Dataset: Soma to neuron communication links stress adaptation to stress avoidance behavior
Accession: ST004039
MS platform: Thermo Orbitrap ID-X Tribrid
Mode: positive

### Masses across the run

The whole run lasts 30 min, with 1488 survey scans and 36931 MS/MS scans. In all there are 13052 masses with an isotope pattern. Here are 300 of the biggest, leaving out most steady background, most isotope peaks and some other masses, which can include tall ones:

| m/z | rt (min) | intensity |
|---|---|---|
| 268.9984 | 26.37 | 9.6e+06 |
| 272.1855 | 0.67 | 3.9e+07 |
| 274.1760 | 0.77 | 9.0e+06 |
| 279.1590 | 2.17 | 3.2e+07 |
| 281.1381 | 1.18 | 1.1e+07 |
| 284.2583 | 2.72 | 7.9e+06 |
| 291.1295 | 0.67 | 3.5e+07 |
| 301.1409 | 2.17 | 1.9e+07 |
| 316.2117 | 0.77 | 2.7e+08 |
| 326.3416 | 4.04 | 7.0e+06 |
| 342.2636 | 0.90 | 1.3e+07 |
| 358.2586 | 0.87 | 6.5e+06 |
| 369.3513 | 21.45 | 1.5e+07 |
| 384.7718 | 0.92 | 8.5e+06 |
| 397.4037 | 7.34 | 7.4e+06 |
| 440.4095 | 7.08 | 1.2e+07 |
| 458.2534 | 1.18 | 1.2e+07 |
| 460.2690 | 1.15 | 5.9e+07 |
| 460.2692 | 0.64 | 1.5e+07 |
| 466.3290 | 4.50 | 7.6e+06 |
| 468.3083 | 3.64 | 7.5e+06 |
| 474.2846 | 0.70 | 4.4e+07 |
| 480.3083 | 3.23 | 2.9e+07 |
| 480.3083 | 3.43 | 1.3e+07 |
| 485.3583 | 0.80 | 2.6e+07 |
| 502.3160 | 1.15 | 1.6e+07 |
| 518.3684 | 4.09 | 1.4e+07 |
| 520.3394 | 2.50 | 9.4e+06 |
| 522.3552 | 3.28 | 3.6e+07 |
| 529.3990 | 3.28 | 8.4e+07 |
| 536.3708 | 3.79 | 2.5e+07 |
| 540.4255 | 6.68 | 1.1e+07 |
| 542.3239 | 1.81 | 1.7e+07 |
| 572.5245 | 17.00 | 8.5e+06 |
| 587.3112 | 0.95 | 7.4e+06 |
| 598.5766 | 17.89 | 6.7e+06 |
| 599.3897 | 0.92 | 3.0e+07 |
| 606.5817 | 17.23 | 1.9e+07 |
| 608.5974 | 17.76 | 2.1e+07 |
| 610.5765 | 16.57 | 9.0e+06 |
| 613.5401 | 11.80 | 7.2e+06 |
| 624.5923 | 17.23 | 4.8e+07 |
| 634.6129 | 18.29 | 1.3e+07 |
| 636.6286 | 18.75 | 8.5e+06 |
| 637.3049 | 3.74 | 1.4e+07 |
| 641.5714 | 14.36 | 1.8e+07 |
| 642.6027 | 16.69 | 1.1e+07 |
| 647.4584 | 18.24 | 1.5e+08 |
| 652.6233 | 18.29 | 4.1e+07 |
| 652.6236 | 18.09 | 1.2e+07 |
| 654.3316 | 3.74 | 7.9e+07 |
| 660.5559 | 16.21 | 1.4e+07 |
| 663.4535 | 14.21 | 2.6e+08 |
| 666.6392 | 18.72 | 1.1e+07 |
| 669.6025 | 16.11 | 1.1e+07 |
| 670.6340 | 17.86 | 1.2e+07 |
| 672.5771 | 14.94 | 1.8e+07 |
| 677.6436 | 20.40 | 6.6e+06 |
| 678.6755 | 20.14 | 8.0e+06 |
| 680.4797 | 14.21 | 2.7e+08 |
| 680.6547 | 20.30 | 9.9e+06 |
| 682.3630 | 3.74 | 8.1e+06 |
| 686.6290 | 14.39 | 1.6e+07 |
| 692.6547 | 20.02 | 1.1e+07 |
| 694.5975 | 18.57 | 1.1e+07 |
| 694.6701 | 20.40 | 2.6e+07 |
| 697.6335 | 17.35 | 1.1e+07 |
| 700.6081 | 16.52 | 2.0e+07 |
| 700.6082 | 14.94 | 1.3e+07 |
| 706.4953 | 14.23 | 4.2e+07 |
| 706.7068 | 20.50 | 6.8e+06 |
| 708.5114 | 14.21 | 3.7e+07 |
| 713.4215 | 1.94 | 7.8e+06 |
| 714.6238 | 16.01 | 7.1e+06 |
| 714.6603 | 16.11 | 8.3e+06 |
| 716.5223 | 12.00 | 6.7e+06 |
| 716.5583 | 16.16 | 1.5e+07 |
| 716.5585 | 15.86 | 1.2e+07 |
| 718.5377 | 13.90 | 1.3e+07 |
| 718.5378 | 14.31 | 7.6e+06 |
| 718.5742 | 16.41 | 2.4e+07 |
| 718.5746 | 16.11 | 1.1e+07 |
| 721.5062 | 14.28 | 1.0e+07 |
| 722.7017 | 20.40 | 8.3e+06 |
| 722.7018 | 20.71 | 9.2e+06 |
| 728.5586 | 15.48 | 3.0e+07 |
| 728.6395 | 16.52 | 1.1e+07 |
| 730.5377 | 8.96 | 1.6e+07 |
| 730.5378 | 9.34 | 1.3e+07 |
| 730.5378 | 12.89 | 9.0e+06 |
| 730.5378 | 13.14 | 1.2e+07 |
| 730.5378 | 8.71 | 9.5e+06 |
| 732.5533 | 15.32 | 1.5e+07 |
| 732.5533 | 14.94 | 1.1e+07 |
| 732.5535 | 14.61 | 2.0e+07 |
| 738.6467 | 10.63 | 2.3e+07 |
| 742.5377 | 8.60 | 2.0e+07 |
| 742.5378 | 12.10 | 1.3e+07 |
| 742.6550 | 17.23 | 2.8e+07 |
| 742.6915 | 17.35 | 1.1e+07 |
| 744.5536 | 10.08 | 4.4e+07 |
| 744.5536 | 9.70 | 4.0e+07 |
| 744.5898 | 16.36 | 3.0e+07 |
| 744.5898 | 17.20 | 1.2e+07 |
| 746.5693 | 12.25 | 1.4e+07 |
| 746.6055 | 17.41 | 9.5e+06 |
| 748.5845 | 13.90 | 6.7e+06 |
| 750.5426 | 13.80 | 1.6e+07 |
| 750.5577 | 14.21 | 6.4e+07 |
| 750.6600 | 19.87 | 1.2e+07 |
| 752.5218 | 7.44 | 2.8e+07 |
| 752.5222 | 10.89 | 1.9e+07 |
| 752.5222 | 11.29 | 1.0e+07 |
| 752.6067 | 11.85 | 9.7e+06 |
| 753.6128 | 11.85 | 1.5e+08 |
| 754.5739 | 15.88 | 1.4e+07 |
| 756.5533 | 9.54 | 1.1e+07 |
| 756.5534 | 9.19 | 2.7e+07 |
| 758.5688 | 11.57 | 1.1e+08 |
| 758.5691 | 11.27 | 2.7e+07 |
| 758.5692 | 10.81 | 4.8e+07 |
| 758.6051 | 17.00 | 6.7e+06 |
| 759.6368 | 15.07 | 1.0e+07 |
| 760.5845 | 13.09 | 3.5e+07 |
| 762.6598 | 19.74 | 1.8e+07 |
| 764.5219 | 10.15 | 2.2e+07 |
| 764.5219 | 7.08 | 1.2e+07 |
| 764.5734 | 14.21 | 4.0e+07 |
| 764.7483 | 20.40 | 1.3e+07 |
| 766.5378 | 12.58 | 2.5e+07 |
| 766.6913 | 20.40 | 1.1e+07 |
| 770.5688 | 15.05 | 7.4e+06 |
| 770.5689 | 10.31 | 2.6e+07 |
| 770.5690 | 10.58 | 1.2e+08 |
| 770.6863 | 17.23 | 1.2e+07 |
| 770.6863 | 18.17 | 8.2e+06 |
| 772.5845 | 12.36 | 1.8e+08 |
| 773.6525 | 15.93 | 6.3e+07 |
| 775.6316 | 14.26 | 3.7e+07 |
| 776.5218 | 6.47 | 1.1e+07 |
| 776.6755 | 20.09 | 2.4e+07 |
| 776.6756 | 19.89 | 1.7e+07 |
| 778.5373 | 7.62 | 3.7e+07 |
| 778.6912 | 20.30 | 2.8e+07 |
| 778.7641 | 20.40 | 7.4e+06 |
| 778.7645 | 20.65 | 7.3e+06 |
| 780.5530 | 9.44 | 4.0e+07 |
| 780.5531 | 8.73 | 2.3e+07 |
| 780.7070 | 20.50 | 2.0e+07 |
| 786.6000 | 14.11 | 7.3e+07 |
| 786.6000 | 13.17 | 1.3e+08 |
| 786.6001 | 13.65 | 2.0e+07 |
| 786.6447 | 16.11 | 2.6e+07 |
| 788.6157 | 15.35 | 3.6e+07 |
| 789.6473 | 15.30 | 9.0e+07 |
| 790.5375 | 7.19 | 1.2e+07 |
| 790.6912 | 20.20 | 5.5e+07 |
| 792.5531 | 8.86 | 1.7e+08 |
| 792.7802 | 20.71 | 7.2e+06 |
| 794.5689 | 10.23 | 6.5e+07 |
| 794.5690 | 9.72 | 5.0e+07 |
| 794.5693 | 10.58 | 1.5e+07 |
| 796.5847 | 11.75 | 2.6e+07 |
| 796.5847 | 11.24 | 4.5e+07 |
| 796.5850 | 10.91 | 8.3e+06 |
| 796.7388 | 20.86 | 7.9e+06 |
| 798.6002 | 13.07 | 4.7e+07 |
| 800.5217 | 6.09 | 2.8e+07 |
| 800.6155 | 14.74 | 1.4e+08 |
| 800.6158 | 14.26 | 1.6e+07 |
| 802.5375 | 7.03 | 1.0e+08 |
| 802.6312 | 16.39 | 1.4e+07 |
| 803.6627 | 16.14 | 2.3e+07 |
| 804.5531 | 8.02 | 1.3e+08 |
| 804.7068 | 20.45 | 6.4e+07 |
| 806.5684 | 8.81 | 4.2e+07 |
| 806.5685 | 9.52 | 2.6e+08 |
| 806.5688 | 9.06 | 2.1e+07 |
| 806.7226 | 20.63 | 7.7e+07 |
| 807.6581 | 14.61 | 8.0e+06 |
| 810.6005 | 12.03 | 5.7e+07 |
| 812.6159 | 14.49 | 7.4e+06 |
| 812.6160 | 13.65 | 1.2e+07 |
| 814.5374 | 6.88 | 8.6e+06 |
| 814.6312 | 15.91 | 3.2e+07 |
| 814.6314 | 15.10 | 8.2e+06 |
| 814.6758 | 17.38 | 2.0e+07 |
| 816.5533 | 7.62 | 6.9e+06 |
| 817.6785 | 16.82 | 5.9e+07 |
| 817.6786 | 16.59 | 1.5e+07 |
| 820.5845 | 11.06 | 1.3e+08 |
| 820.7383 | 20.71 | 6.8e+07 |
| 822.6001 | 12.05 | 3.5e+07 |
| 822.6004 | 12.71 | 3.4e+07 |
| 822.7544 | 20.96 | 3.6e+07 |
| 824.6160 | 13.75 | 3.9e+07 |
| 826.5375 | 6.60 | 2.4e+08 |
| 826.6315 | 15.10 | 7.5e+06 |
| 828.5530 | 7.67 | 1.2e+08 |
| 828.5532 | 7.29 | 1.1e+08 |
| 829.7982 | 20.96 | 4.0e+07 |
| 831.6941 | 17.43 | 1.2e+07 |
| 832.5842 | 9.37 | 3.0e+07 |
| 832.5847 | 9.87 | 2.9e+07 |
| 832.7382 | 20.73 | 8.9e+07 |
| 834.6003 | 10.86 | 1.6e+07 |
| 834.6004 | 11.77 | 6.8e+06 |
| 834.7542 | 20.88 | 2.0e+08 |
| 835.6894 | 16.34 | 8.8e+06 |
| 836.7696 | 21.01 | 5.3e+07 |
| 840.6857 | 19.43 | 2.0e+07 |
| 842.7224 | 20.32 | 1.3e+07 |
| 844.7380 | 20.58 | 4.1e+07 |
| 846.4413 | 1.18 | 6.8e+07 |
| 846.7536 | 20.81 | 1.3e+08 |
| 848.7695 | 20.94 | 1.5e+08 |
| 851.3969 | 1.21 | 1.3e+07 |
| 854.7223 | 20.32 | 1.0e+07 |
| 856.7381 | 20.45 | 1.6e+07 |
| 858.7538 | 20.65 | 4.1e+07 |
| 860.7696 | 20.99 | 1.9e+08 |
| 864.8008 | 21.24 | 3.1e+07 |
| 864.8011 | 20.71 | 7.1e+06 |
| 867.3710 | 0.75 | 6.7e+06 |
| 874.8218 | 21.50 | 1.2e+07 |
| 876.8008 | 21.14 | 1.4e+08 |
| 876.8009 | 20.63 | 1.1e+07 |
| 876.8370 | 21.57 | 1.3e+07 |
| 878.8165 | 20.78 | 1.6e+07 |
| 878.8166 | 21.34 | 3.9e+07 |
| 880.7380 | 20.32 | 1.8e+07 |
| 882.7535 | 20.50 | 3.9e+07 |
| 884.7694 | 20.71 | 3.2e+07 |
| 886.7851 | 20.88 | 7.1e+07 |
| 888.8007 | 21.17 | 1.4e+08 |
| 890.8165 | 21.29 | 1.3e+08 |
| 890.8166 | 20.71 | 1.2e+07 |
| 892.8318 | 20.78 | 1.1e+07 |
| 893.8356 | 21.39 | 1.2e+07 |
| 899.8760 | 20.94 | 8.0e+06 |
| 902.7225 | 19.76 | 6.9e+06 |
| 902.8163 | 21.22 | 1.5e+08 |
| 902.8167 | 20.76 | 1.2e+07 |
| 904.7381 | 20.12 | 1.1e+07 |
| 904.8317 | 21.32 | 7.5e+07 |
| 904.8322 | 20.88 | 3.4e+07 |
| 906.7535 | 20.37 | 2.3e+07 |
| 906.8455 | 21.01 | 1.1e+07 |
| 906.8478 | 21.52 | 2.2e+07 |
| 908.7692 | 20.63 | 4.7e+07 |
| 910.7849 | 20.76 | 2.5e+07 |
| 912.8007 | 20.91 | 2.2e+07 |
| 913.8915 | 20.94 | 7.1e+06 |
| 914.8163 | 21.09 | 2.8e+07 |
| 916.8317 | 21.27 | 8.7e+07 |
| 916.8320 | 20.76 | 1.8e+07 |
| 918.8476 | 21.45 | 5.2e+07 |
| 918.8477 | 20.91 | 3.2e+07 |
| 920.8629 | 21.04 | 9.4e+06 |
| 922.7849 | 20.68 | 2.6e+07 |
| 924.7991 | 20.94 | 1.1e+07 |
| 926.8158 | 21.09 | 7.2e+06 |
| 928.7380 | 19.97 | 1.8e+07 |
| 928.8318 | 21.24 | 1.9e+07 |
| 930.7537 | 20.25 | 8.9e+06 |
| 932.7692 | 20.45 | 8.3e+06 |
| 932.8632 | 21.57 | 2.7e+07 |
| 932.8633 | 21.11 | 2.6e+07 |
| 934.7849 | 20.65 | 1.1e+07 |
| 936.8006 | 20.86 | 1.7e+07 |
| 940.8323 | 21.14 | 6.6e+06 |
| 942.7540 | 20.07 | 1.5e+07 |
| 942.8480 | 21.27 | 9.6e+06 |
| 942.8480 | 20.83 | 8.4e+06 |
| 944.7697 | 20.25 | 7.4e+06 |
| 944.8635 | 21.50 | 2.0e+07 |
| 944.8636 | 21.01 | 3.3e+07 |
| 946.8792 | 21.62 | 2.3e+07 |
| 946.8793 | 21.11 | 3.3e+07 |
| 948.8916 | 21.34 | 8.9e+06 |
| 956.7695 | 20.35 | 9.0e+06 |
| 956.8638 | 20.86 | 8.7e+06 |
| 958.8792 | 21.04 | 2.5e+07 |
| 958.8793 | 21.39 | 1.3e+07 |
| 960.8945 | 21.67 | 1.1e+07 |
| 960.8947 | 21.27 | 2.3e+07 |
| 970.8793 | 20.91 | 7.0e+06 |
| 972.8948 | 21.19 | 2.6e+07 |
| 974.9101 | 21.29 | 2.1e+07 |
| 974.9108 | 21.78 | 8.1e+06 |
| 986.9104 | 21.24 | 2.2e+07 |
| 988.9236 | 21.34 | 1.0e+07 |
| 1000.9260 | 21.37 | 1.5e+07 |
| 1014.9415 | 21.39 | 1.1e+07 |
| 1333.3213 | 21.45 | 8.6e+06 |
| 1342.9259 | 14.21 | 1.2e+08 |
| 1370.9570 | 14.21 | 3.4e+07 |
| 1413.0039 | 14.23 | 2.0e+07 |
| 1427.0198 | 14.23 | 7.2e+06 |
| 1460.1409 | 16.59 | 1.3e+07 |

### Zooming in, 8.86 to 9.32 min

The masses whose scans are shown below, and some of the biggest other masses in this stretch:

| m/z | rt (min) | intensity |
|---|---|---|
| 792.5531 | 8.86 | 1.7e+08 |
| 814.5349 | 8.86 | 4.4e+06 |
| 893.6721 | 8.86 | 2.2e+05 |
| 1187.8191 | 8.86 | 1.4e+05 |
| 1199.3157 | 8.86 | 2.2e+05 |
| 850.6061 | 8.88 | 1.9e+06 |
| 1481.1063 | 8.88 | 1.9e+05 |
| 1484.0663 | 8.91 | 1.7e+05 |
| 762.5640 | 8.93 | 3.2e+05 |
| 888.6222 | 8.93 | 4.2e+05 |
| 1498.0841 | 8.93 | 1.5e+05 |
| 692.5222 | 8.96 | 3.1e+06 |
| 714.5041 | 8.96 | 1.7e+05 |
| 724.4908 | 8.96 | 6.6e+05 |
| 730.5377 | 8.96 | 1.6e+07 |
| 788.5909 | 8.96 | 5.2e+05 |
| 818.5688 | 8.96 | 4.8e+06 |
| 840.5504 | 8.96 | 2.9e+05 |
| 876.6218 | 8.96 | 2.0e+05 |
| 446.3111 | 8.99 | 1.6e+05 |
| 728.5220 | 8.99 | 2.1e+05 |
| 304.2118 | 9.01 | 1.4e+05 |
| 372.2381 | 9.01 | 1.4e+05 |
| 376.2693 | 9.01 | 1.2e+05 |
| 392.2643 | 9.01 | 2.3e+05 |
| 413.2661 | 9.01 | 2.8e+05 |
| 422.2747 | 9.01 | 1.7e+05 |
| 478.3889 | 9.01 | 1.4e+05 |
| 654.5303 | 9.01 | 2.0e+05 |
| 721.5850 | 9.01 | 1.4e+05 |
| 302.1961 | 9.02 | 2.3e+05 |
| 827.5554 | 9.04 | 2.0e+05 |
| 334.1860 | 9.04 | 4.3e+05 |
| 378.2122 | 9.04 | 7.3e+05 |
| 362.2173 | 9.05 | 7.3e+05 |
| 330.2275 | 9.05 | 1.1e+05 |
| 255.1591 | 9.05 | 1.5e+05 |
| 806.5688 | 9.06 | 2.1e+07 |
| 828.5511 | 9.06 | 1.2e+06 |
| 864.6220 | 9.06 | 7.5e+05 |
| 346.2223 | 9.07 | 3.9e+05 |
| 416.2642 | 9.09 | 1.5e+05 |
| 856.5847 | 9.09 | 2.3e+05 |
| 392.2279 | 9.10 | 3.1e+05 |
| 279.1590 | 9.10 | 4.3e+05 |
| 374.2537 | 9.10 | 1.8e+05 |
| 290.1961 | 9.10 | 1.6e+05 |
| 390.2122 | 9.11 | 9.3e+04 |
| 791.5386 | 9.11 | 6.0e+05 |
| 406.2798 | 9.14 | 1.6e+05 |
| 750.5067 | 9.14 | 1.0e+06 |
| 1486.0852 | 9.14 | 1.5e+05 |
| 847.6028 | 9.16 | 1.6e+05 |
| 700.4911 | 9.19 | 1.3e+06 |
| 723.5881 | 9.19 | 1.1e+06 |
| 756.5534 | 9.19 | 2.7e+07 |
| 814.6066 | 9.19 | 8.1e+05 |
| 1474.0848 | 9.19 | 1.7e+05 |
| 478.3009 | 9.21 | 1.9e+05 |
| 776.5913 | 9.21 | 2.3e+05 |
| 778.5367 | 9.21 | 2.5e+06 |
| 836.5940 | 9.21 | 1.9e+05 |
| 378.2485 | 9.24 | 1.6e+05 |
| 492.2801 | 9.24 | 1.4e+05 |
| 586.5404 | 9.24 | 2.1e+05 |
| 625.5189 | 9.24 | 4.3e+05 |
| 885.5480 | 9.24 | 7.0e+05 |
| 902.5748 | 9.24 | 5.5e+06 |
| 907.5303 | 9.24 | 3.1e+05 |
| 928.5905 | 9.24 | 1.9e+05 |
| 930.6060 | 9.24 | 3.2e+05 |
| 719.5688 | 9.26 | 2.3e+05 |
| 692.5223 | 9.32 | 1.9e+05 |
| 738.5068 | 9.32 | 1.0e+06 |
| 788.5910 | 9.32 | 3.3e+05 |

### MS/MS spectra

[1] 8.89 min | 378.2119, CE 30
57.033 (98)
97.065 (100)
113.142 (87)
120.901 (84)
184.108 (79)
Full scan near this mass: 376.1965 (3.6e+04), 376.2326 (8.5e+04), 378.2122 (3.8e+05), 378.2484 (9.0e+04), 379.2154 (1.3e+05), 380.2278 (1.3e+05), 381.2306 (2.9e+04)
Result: Tentative composition C17H32NO8+. This scan alone may not settle the call.

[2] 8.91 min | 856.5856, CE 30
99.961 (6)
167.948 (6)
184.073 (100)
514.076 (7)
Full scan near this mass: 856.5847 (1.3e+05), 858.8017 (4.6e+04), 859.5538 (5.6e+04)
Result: Likely formula C50H82NO8P ([M+H]+, ion C50H83NO8P+).

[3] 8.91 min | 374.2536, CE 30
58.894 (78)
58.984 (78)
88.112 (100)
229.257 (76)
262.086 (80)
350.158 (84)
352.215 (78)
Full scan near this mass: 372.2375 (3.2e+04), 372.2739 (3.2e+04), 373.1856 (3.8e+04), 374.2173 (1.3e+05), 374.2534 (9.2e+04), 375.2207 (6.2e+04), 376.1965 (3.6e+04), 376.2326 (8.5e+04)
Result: Tentative composition C19H36NO6+. This scan alone may not settle the call. Much of the strong signal is not assigned to this ion. The spectrum may be mixed.

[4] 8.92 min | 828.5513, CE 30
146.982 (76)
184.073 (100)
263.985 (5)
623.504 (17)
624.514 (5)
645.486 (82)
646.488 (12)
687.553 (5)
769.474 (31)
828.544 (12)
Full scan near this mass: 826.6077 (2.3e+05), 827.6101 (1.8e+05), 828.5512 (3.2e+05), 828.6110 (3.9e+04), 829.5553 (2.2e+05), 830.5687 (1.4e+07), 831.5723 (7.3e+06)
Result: Tentative composition C46H80NNaO8P+. Likely class: Glycerophospholipids.

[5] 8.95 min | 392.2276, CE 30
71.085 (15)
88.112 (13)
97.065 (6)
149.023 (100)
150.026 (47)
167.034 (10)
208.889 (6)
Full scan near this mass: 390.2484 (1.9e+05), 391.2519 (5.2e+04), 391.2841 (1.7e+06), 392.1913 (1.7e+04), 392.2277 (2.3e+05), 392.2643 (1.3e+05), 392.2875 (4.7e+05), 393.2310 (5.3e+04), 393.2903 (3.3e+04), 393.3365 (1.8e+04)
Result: [M+NH4]+ of C18H30O8; a weak lead is CCC=CCC1C(CC(=O)O)CCC1OC1OC(CO)C(O)C(O)C1O or something close to it. The call may need more than this one scan. The spectrum may be mixed.
Chance of each structure for C18H30O8 [M+NH4]+:
  CCC=CCC1C(CC(=O)O)CCC1OC1OC(CO)C(O)C(O)C1O: 27%
  CCC=CCC1CCC(OC2OC(CO)C(O)C(O)C2O)C1CC(=O)O: 4%
  something else: 69%

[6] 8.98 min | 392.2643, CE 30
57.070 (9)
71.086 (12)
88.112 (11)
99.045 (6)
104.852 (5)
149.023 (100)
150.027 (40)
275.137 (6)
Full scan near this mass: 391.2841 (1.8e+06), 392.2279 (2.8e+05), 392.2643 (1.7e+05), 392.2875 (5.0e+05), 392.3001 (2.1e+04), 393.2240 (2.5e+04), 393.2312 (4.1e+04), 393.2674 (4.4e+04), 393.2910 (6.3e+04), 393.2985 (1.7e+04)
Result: Tentative composition C19H38NO7+. Another ion of the same compound would help confirm this. The spectrum may be mixed.

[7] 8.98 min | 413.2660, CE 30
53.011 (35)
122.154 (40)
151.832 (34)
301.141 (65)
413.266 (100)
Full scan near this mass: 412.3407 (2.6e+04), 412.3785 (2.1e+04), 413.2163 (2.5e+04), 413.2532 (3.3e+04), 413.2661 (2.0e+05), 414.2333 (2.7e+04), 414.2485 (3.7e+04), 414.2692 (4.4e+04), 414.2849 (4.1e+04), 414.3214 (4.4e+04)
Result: Tentative composition C24H38NaO4+. This scan alone may not settle the call.

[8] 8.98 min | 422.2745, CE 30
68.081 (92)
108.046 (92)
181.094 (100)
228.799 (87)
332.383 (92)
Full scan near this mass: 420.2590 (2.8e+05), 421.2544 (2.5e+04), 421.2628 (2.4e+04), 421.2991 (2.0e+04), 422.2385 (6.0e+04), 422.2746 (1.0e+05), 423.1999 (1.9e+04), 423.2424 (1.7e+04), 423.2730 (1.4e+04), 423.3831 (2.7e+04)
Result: Tentative composition C20H40NO8+. Another ion of the same compound would help confirm this. Much of the strong signal is not assigned to this ion.

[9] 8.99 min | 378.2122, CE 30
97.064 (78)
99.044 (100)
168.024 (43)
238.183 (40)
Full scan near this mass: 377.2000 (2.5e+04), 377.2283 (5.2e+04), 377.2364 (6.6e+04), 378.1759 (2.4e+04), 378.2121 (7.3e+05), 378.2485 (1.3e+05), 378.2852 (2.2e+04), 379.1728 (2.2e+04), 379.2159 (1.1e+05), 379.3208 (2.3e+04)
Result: Likely formula C17H28O8 ([M+NH4]+, ion C17H32NO8+). This scan alone may not settle the call.
Chance of each structure for C17H28O8 [M+NH4]+:
  C(OCC(COCC1CO1)(COCC1CO1)COCC1CO1)C1CO1: 34%
  CCC(=O)OCC(COC(=O)CC)(COC(=O)CC)COC(=O)CC: 5%
  something else: 61%

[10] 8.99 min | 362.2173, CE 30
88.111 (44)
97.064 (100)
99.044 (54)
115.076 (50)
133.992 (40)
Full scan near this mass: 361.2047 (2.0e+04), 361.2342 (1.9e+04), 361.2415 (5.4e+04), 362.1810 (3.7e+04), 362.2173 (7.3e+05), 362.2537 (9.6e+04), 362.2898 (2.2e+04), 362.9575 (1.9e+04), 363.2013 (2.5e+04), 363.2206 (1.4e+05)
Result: Tentative composition C17H32NO7+.

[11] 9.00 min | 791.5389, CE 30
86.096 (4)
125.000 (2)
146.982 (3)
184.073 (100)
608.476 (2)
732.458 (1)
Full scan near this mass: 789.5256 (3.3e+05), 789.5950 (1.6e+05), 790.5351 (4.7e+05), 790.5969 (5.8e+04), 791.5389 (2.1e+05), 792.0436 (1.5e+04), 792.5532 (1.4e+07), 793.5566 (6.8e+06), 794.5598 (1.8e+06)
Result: Tentative composition C43H78NNaO8P+. Likely class: Glycerophospholipids. What was isolated is the M+1 isotope of that ion.

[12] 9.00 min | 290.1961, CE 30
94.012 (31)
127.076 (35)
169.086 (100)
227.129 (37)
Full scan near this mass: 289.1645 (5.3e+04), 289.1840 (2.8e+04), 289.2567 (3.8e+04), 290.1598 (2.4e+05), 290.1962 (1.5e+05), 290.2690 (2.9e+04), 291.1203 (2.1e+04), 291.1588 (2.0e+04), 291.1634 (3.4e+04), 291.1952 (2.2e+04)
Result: Tentative composition C14H28NO5+. This scan alone may not settle the call. Much of the strong signal is not assigned to this ion. The spectrum may be mixed.

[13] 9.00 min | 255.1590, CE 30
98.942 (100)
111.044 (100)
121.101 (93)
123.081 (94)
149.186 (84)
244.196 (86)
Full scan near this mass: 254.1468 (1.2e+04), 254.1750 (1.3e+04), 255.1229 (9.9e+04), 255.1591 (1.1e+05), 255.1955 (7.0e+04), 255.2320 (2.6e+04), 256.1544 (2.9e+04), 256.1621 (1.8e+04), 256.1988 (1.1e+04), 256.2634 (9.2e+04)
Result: Tentative composition C14H23O4+. This scan alone may not settle the call. The spectrum may be mixed.

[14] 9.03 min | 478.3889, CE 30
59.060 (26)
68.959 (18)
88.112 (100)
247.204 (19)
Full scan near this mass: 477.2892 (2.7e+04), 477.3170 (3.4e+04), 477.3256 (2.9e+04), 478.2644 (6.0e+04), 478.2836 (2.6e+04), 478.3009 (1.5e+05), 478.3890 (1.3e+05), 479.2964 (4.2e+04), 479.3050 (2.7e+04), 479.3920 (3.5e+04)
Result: Tentative composition C29H52NO4+. Likely class: Steroids and steroid derivatives. The spectrum may be mixed.

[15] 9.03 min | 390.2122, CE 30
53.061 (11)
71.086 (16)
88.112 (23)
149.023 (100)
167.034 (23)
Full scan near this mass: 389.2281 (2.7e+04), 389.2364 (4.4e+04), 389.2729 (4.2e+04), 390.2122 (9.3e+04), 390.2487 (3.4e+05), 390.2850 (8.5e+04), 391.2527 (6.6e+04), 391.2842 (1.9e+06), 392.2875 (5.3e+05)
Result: Low-mass fragments fit 88.112 C5H14N+, 71.086 C5H11+. The spectrum may be mixed.

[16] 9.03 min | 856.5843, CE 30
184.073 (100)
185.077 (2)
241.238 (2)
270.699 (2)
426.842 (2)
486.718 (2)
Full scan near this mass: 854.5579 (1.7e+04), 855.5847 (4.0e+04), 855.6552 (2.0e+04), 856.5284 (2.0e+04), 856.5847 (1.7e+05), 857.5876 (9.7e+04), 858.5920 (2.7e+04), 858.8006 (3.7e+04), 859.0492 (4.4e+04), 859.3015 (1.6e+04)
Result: phosphatidylcholine; PC 42:9; C50H82NO8P; [M+H]+.

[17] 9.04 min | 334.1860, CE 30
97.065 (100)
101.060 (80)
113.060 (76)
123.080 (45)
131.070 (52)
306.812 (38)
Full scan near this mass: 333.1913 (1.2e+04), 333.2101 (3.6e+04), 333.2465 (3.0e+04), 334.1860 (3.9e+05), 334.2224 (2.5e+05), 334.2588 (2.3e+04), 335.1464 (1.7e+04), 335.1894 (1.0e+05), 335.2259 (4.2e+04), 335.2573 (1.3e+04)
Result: Likely formula C15H24O7 ([M+NH4]+, ion C15H28NO7+).

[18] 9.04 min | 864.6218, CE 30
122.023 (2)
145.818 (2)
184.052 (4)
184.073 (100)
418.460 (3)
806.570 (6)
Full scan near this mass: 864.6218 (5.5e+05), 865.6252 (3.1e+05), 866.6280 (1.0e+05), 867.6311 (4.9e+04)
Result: Tentative composition C48H87N3O8P+. Another ion of the same compound would help confirm this.

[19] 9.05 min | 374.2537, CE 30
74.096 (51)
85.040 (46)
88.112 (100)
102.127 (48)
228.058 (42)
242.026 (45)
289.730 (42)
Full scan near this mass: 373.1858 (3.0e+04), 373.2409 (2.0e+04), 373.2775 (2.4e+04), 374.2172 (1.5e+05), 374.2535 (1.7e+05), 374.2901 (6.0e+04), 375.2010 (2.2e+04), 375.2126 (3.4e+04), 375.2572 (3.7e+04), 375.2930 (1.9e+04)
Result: Tentative composition C19H36NO6+. This scan alone may not settle the call. The spectrum may be mixed.

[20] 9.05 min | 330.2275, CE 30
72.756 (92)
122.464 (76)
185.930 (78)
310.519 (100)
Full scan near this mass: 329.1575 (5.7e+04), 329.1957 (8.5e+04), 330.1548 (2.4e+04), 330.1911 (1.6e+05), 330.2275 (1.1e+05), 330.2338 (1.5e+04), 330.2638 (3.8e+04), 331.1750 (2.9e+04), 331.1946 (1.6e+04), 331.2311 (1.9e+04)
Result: Tentative composition C17H32NO5+. This scan alone may not settle the call. Much of the strong signal is not assigned to this ion. The spectrum may be mixed.

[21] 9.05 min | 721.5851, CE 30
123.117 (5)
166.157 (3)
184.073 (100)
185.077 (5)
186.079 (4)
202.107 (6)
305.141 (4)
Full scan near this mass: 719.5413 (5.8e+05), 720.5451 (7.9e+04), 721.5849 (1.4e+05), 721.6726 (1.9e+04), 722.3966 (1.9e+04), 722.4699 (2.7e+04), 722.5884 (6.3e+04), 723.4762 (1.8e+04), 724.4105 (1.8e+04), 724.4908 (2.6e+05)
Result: Likely formula C39H81N2O7P ([M+H]+, ion C39H82N2O7P+).

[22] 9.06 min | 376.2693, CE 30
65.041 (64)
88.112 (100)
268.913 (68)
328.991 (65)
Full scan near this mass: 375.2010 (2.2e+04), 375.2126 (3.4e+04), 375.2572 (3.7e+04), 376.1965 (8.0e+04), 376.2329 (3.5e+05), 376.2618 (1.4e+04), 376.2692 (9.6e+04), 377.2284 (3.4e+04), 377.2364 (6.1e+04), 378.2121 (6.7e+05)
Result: Tentative composition C19H38NO6+. Much of the strong signal is not assigned to this ion. The spectrum may be mixed.

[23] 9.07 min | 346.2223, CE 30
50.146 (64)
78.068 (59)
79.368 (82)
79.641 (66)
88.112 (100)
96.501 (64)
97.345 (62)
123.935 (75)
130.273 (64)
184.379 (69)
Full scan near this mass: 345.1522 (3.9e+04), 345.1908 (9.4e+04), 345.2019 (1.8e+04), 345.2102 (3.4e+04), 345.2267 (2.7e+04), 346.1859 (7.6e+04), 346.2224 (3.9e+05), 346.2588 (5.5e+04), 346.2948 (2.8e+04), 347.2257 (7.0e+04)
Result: Tentative composition C17H32NO6+. This scan alone may not settle the call. Much of the strong signal is not assigned to this ion.

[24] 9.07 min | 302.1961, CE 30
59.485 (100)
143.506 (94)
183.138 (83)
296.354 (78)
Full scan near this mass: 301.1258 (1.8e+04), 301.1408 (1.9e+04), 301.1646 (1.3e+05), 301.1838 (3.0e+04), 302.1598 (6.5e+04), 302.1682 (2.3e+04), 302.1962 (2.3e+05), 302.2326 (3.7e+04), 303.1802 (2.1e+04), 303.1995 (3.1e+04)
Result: Tentative composition C15H28NO5+. This scan alone may not settle the call. Much of the strong signal is not assigned to this ion.

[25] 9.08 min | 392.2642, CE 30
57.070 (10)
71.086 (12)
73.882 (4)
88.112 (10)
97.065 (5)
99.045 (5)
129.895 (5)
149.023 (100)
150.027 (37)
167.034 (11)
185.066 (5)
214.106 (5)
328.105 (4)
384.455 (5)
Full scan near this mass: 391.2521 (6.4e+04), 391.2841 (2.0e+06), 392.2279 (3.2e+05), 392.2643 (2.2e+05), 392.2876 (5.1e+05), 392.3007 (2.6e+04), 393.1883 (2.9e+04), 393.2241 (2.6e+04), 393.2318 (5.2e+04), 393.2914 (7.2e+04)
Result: Tentative composition C19H38NO7+. Another ion of the same compound would help confirm this. The spectrum may be mixed.

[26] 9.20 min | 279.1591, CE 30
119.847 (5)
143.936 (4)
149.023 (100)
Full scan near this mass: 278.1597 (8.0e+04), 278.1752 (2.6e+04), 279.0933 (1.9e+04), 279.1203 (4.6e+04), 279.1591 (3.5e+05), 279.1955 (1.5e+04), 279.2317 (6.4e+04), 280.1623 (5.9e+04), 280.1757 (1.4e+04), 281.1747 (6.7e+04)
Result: The ion is C16H23O4+. Likely class: Benzene and substituted derivatives.
Chance of each structure for C16H22O4 [M+H]+:
  Diisobutyl phthalate, CC(C)COC(=O)c1ccccc1C(=O)OCC(C)C: 26%
  Dibutyl phthalate, CCCCOC(=O)c1ccccc1C(=O)OCCCC: 6%
  Octyl hydrogen phthalate, CCCCCCCCOC(=O)c1ccccc1C(=O)O: 5%
  something else: 63%

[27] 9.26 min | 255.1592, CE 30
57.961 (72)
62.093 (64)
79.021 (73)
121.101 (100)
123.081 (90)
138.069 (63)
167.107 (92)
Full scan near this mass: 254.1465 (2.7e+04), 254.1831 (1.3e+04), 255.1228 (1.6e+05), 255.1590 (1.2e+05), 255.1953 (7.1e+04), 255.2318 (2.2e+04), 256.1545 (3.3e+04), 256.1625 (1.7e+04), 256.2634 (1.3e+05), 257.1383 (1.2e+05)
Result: Tentative composition C14H23O4+. This scan alone may not settle the call. The spectrum may be mixed.
Chance of each structure for C14H22O4 [M+H]+:
  1,4-dioxacyclohexadec-10-ene-5,16-dione, O=C1CCCCC=CCCCCC(=O)OCCO1: 11%
  something else: 89%

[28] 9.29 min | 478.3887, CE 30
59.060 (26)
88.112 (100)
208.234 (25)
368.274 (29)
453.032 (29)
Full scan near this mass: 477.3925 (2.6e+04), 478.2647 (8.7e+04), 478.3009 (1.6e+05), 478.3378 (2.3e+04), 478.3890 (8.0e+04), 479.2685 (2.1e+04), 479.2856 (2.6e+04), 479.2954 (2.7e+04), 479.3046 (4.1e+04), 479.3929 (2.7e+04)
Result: Tentative composition C29H52NO4+. Much of the strong signal is not assigned to this ion. The spectrum may be mixed.

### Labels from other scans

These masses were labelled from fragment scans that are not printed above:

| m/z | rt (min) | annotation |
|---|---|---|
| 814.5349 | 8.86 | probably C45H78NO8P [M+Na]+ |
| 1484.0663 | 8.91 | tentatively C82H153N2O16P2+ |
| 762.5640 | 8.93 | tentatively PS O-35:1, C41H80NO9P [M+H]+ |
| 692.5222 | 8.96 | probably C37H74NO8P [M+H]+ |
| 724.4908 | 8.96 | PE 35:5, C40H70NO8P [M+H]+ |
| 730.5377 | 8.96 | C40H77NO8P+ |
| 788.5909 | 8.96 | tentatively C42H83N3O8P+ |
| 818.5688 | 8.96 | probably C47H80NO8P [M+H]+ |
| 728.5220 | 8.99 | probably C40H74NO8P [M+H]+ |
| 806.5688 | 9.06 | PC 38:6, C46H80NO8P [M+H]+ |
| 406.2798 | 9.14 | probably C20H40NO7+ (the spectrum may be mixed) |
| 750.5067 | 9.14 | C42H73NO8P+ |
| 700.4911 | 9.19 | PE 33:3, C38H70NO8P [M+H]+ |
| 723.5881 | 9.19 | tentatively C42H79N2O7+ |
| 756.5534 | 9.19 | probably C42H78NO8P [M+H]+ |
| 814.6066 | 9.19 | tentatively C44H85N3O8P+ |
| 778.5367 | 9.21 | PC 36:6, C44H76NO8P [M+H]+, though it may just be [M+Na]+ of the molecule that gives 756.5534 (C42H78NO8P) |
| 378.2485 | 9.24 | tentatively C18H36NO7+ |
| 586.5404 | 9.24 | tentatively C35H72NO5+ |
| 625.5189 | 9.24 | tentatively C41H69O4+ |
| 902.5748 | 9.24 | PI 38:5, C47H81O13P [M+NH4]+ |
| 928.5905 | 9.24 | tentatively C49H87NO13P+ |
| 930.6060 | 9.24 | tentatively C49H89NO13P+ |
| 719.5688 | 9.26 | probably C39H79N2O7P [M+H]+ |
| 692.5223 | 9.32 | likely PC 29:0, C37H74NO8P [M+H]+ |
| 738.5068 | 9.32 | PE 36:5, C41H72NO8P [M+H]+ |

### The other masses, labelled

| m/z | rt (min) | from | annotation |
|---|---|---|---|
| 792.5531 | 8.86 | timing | probably [M+H]+ of the molecule that gives 814.5349 (C45H78NO8P) |
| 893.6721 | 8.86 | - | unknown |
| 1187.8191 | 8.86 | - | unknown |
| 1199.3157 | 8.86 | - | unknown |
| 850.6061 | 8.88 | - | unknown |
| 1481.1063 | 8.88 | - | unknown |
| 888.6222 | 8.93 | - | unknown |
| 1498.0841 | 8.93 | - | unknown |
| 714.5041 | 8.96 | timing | probably [M+Na]+ of the molecule that gives 692.5222 (C37H74NO8P) |
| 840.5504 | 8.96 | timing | probably [M+Na]+ of the molecule that gives 818.5688 (C47H80NO8P) |
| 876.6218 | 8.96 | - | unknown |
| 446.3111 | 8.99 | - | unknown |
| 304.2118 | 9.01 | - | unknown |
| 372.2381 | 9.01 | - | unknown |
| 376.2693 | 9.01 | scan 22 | tentatively C19H38NO6+ (the spectrum may be mixed) |
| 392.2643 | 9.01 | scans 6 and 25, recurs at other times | tentatively C19H38NO7+ (the spectrum may be mixed) (perhaps background, or a peak's tail) |
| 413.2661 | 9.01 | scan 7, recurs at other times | tentatively C24H38NaO4+ (perhaps background, or a peak's tail) |
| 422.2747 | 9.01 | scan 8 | tentatively C20H40NO8+ (the spectrum may be mixed) |
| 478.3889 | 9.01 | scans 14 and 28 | tentatively C29H52NO4+ (the spectrum may be mixed) |
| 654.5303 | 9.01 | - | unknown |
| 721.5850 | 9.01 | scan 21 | probably C39H81N2O7P [M+H]+ |
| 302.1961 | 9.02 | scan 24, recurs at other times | tentatively C15H28NO5+ (the spectrum may be mixed) (perhaps background, or a peak's tail) |
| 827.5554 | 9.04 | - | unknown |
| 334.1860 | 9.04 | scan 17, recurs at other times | probably C15H24O7 [M+NH4]+ (perhaps background, or a peak's tail) |
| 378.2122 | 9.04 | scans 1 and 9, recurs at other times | probably C17H28O8 [M+NH4]+ (perhaps background, or a peak's tail) |
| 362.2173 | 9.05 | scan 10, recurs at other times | tentatively C17H32NO7+ (perhaps background, or a peak's tail) |
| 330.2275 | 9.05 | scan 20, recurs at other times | tentatively C17H32NO5+ (the spectrum may be mixed) (perhaps background, or a peak's tail) |
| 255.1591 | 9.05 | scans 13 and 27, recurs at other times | tentatively C14H23O4+ (the spectrum may be mixed) (perhaps background, or a peak's tail) |
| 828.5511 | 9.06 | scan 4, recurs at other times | tentatively C46H80NNaO8P+ (perhaps background, or a peak's tail) |
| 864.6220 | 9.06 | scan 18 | tentatively C48H87N3O8P+ |
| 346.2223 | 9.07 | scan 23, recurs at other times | tentatively C17H32NO6+ (the spectrum may be mixed) (perhaps background, or a peak's tail) |
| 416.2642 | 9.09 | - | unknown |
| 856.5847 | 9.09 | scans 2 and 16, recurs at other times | PC 42:9, C50H82NO8P [M+H]+ (perhaps background, or a peak's tail) |
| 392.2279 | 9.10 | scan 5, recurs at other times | tentatively CCC=CCC1C(CC(=O)O)CCC1OC1OC(CO)C(O)C(O)C1O or an isomer, C18H30O8 [M+NH4]+ (the spectrum may be mixed) (perhaps background, or a peak's tail) |
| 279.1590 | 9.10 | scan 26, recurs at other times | C16H23O4+ (perhaps background, or a peak's tail) |
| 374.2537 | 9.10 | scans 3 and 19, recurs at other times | tentatively C19H36NO6+ (the spectrum may be mixed) (perhaps background, or a peak's tail) |
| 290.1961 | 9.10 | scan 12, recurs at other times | tentatively C14H28NO5+ (the spectrum may be mixed) (perhaps background, or a peak's tail) |
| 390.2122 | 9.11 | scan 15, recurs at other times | unknown (perhaps background, or a peak's tail) |
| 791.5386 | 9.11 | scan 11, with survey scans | probably an isotope peak of 790.5353 |
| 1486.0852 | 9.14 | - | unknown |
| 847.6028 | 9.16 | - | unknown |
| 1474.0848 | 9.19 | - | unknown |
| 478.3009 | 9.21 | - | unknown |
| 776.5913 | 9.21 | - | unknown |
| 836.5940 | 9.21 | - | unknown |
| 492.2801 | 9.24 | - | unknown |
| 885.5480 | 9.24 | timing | probably [M+H]+ of the molecule that gives 902.5748 (PI 38:5) |
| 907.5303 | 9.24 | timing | probably [M+Na]+ of the molecule that gives 902.5748 (PI 38:5) |
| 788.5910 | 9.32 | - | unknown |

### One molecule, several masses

- At 8.86 min, 2 masses probably come from one molecule, C45H78NO8P: 814.5349 [M+Na]+ and 792.5531 [M+H]+.
- At 8.96 min, 2 masses probably come from one molecule, C47H80NO8P: 818.5688 [M+H]+ and 840.5504 [M+Na]+.
- At 8.96 min, 2 masses probably come from one molecule, C37H74NO8P: 692.5222 [M+H]+ and 714.5041 [M+Na]+.
- At 9.24 min, 3 masses probably come from one molecule, PI 38:5 (C47H81O13P): 902.5748 [M+NH4]+, 885.5480 [M+H]+ and 907.5303 [M+Na]+.